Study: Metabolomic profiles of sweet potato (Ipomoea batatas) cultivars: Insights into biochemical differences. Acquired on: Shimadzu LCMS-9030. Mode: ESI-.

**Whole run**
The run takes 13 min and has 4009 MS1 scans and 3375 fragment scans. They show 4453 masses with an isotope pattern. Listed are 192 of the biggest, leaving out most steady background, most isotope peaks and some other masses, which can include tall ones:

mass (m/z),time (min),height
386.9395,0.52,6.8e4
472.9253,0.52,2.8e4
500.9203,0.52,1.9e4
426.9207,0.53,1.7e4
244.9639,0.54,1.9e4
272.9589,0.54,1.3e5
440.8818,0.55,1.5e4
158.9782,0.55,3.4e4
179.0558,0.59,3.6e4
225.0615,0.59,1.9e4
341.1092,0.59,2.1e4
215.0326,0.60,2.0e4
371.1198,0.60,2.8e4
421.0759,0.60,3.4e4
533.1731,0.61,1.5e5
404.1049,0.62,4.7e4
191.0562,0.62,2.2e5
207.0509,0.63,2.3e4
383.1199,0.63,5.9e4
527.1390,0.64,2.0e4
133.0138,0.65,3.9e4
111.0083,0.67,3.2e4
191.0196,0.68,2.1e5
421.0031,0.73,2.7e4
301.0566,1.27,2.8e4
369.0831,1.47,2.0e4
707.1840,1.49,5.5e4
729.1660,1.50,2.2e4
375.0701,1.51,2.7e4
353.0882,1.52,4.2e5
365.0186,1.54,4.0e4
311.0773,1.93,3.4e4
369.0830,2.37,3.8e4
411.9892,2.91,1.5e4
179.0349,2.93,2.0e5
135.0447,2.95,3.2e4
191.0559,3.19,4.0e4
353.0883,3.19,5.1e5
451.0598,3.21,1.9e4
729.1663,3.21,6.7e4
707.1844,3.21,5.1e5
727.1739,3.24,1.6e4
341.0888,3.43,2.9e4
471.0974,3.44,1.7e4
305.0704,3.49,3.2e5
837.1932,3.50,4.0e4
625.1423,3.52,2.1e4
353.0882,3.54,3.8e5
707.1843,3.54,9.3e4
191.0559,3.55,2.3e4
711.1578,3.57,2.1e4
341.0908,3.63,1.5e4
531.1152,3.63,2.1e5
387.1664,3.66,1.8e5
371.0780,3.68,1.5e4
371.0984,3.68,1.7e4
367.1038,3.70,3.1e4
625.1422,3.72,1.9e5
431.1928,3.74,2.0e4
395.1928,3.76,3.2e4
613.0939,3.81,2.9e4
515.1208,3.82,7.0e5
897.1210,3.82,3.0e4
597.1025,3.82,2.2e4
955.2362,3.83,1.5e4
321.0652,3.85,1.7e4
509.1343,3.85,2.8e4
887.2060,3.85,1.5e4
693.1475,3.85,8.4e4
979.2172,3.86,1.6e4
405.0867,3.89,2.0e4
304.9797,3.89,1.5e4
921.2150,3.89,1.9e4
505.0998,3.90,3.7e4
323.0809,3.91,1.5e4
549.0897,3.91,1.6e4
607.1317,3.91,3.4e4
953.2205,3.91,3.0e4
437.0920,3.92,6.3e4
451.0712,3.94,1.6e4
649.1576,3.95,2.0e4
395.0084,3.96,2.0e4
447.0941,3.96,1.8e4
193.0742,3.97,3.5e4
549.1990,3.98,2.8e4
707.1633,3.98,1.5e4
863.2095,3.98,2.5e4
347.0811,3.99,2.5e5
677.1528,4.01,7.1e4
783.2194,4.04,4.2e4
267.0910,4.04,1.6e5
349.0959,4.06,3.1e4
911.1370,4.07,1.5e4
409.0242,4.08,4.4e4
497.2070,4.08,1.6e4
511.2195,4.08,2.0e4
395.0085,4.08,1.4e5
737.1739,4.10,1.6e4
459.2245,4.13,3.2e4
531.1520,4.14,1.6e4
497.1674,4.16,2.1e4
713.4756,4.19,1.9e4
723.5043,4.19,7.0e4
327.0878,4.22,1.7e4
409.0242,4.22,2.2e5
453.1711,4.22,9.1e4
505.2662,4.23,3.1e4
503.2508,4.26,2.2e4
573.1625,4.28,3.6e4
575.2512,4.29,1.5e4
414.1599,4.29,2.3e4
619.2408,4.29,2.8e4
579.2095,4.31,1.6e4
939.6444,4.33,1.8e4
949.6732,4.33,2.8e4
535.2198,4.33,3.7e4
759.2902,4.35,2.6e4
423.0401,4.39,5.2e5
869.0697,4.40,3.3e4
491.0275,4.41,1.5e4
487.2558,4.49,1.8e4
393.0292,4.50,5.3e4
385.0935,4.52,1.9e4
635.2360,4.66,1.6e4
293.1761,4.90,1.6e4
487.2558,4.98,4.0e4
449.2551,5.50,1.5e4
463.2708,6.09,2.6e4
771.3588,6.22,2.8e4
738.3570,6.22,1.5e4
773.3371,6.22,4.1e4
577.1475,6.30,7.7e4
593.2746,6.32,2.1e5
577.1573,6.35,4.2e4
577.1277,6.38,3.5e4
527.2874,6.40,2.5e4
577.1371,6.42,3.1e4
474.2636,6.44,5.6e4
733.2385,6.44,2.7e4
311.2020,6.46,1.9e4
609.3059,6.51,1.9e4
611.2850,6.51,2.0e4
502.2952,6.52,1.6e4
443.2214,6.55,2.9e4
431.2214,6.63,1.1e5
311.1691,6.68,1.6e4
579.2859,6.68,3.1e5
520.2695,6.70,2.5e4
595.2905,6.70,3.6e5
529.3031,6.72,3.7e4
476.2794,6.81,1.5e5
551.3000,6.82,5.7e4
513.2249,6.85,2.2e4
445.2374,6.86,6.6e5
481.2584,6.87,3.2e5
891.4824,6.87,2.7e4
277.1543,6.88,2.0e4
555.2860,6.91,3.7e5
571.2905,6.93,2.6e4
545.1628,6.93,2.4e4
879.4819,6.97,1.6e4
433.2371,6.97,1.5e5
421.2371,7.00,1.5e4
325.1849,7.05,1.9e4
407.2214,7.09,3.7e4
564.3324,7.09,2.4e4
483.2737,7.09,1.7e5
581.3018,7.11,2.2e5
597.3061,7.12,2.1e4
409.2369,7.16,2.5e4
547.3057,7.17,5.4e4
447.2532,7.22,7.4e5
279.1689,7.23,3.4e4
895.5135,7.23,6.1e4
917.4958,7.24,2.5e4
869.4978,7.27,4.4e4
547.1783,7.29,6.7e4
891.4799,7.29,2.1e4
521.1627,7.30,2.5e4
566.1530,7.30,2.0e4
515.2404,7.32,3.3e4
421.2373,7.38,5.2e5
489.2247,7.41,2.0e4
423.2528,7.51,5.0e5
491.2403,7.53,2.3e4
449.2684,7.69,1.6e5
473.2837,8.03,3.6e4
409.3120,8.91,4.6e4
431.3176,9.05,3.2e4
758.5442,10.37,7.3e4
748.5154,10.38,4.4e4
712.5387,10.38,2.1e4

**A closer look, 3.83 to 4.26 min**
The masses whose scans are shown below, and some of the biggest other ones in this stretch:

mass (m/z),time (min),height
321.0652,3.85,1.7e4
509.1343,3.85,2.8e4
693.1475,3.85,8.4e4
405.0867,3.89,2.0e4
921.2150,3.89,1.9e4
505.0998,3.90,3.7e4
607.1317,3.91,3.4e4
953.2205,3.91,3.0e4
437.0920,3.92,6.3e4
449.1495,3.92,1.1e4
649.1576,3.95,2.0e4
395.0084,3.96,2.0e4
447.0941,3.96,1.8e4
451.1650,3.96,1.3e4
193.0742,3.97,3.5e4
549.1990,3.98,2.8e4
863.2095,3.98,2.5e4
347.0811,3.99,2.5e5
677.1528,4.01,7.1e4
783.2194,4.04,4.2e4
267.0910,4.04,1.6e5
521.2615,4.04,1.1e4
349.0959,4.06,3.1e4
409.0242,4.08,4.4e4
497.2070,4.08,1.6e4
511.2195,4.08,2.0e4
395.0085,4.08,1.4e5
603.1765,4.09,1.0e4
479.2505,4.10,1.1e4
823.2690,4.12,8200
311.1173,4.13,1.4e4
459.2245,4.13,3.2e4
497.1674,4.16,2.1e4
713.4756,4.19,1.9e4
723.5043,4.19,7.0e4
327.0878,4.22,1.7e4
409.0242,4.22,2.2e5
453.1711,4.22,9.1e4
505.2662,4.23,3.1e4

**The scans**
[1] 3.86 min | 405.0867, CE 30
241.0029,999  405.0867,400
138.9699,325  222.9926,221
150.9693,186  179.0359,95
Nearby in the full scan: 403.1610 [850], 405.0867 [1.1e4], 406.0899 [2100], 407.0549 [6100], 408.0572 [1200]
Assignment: Ion C16H21O10S-, likely [M-H]- of C16H22O10S; structure open. Estimated probability 0.97.
Candidates for C16H22O10S [M-H]-, with the chance of each: C=CCc1ccc(OC2OC(COS(=O)(=O)O)C(O)C(O)C2O)c(OC)c1 (in silico), p=6%; CC(=O)CCc1ccc(OC2OC(COS(=O)(=O)O)C(O)C(O)C2O)cc1 (in silico), p=4%; other, p=90%
Annotated peaks: m/z 138.9699 C2H3O5S-; m/z 241.0029 C6H9O8S-; m/z 405.0867 C16H21O10S- (precursor)

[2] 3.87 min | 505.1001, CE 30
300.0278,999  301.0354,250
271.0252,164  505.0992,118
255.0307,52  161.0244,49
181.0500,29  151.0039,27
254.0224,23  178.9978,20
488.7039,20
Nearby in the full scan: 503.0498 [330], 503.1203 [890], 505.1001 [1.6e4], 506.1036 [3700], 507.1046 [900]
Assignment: Neutral formula C23H22O13 ([M-H]-); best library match Quercetin-3-O-glucosyl-6''-acetate, SMILES CC(=O)OCC1OC(Oc2c(-c3ccc(O)c(O)c3)oc3cc(O)cc(O)c3c2=O)C(O)C(O)C1O. Stereochemistry is not determined. (Phenylpropanoids and polyketides > Flavonoids).
Annotated peaks: m/z 300.0278 C15H8O7-•; m/z 301.0354 C15H9O7-; m/z 505.0992 C23H21O13- (precursor)

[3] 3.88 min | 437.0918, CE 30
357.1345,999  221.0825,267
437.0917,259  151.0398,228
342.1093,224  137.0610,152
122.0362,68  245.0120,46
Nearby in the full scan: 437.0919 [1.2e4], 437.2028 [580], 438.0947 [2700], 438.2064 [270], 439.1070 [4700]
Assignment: Mass differences fit SO3 to 357.1345. Low-mass fragments fit 137.0610 C8H9O2-, 122.0362 C5H4N3O-.

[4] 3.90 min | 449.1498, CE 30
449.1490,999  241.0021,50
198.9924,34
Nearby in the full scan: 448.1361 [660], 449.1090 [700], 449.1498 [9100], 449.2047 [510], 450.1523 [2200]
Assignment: Best ion formula, uncertain: C19H29O10S-. Another ion of the same compound would help confirm this. Estimated probability 0.73.
Annotated peaks: m/z 198.9924 C4H7O7S-; m/z 241.0021 C6H9O8S-; m/z 449.1490 C19H29O10S- (precursor)

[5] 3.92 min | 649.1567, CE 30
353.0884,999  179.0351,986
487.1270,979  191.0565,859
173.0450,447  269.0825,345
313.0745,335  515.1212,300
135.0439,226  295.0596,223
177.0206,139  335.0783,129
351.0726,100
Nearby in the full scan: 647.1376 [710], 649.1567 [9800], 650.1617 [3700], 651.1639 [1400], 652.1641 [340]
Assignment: [M-H]- of C33H30O14; a weak lead is O=C(C=Cc1ccc(O)c(O)c1)OC1CC(O)(C(=O)O)CC(OC(=O)C=Cc2ccc(O)c(O)c2)C1OC(=O)Cc1ccc(O)cc1 or something close to it. Estimated probability 0.51. Likely class: Organooxygen compounds.
Annotated peaks: m/z 173.0450 C7H9O5-; m/z 179.0351 C9H7O4-; m/z 191.0565 C7H11O6-; m/z 269.0825 C16H13O4-; m/z 351.0726 C16H15O9-; m/z 353.0884 C16H17O9-

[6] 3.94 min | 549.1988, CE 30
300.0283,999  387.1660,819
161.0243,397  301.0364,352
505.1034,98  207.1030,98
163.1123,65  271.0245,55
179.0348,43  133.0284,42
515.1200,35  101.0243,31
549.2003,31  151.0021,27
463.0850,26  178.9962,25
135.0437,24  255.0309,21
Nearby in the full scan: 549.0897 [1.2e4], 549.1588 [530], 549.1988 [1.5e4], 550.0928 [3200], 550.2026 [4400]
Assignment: Composition C27H33O12-; not identified further.

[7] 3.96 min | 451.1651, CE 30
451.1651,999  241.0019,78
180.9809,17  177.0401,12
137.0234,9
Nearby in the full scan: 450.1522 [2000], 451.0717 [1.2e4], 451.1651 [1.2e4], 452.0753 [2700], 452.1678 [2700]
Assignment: Best ion formula, uncertain: C19H31O10S-. Estimated probability 0.53.
Candidates for C19H32O10S [M-H]-, with the chance of each: CC1=CC(=O)CC(C)(C)C1CCC(C)OC1OC(COS(=O)(=O)O)C(O)C(O)C1O, p=35%; other, p=65%
Annotated peaks: m/z 137.0234 C7H5O3-; m/z 177.0401 C6H9O6-; m/z 180.9809 C4H5O6S-; m/z 241.0019 C6H9O8S-; m/z 451.1651 C19H31O10S- (precursor)

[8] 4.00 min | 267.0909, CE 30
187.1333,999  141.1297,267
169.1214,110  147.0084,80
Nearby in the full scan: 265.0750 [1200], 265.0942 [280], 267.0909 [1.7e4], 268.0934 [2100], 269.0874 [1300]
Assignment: Best ion formula, uncertain: C10H19O6S-. This scan alone may not settle the call. Estimated probability 0.73.
Annotated peaks: m/z 187.1333 C10H19O3-

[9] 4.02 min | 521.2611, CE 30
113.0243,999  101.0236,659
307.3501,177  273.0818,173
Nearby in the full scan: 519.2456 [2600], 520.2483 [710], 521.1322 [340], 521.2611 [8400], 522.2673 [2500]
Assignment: Best ion formula, uncertain: C24H41O12-. Estimated probability 0.88.
Annotated peaks: m/z 101.0236 C4H5O3-; m/z 113.0243 C5H5O3-; m/z 273.0818 C8H17O10-

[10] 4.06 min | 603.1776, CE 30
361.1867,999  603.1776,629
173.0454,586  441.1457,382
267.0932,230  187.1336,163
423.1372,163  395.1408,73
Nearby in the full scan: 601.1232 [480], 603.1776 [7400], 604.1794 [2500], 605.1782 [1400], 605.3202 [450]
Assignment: Best ion formula, uncertain: C26H35O14S-. Estimated probability 0.83.
Annotated peaks: m/z 173.0454 C7H9O5-; m/z 187.1336 C10H19O3-; m/z 361.1867 C17H29O8-; m/z 395.1408 C12H27O14-; m/z 603.1776 C26H35O14S- (precursor)

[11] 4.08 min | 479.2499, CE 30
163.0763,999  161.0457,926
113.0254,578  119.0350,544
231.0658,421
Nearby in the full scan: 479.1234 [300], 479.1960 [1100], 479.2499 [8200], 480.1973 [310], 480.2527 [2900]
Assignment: Composition C22H39O11-; not identified further. Estimated probability 0.97. Likely class: Prenol lipids. This scan alone may not settle the call.
Annotated peaks: m/z 119.0350 C4H7O4-; m/z 161.0457 C6H9O5-; m/z 163.0763 C10H11O2-; m/z 231.0658 C13H11O4-

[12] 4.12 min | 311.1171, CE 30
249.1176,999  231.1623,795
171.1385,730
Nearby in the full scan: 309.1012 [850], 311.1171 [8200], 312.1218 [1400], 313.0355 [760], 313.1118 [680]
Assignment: Best ion formula, uncertain: C12H23O7S-. This scan alone may not settle the call.

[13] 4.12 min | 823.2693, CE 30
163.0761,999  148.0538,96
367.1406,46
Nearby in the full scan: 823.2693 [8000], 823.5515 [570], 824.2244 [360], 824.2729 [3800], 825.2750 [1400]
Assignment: Best ion formula, uncertain: C38H47O20-. Estimated probability 0.52.
Annotated peaks: m/z 163.0761 C10H11O2-; m/z 367.1406 C18H23O8-

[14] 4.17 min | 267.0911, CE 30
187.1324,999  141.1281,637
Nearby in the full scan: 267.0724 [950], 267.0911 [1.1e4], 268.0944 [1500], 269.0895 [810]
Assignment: Best ion formula, uncertain: C10H19O6S-. This scan alone may not settle the call.

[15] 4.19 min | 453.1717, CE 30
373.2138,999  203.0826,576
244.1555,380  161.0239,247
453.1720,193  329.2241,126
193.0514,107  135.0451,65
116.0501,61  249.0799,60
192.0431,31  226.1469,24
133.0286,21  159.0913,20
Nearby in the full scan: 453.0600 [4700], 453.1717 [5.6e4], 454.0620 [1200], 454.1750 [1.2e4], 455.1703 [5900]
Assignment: Ion C21H29N2O7S-, likely [M-H]- of C21H30N2O7S; structure open. This scan alone may not settle the call. Estimated probability 0.78.
Candidates for C21H30N2O7S [M-H]-, with the chance of each: O=C(CCCCCCCCCOS(=O)(=O)O)NC(Cc1c[nH]c2ccccc12)C(=O)O (in silico), p=9%; CC(CCCCCCCC(=O)NC(Cc1c[nH]c2ccccc12)C(=O)O)OS(=O)(=O)O (in silico), p=3%; other, p=88%
Annotated peaks: m/z 116.0501 C8H6N-; m/z 135.0451 C8H7O2-; m/z 161.0239 C9H5O3-; m/z 203.0826 C11H11N2O2-; m/z 244.1555 C12H22NO4-; m/z 249.0799 C10H17O5S-; m/z 329.2241 C20H29N2O2-; m/z 373.2138 C21H29N2O4-; m/z 453.1720 C21H29N2O7S- (precursor)

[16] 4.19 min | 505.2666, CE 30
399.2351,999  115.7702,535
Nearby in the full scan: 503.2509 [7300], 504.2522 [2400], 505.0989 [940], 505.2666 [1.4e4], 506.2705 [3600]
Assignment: Best ion formula, uncertain: C24H41O11-. This scan alone may not settle the call.

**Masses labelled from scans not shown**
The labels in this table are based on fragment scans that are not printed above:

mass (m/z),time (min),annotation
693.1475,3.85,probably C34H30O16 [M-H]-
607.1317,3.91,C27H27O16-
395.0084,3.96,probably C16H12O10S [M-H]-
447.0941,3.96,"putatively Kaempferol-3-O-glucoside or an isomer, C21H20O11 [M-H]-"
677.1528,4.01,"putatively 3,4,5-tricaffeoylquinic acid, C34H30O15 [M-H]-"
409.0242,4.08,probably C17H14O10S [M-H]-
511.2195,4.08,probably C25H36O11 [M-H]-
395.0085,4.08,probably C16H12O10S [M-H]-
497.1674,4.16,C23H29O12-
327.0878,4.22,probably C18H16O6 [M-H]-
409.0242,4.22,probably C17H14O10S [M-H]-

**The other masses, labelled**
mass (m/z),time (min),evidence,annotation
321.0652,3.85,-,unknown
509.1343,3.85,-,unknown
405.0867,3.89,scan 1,probably C16H22O10S [M-H]-
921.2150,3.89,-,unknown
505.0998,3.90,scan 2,"putatively Quercetin-3-O-glucosyl-6''-acetate or an isomer, C23H22O13 [M-H]-"
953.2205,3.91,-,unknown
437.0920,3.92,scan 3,unknown
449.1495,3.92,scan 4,tentatively C19H29O10S-
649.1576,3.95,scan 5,"tentatively O=C(C=Cc1ccc(O)c(O)c1)OC1CC(O)(C(=O)O)CC(OC(=O)C=Cc2ccc(O)c(O)c2)C1OC(=O)Cc1ccc(O)cc1 or an isomer, C33H30O14 [M-H]-"
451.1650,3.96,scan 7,tentatively C19H31O10S-
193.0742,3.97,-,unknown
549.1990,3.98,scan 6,probably C27H33O12-
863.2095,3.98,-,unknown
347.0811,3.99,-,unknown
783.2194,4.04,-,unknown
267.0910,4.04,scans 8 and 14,tentatively C10H19O6S-
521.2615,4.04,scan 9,tentatively C24H41O12-
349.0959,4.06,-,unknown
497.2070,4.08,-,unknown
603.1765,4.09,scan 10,tentatively C26H35O14S-
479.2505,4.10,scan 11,probably C22H39O11-
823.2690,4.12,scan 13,tentatively C38H47O20-
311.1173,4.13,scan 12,tentatively C12H23O7S-
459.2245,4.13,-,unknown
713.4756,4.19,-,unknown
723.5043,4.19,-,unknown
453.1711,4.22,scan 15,probably C21H30N2O7S [M-H]-
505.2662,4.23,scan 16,tentatively C24H41O11-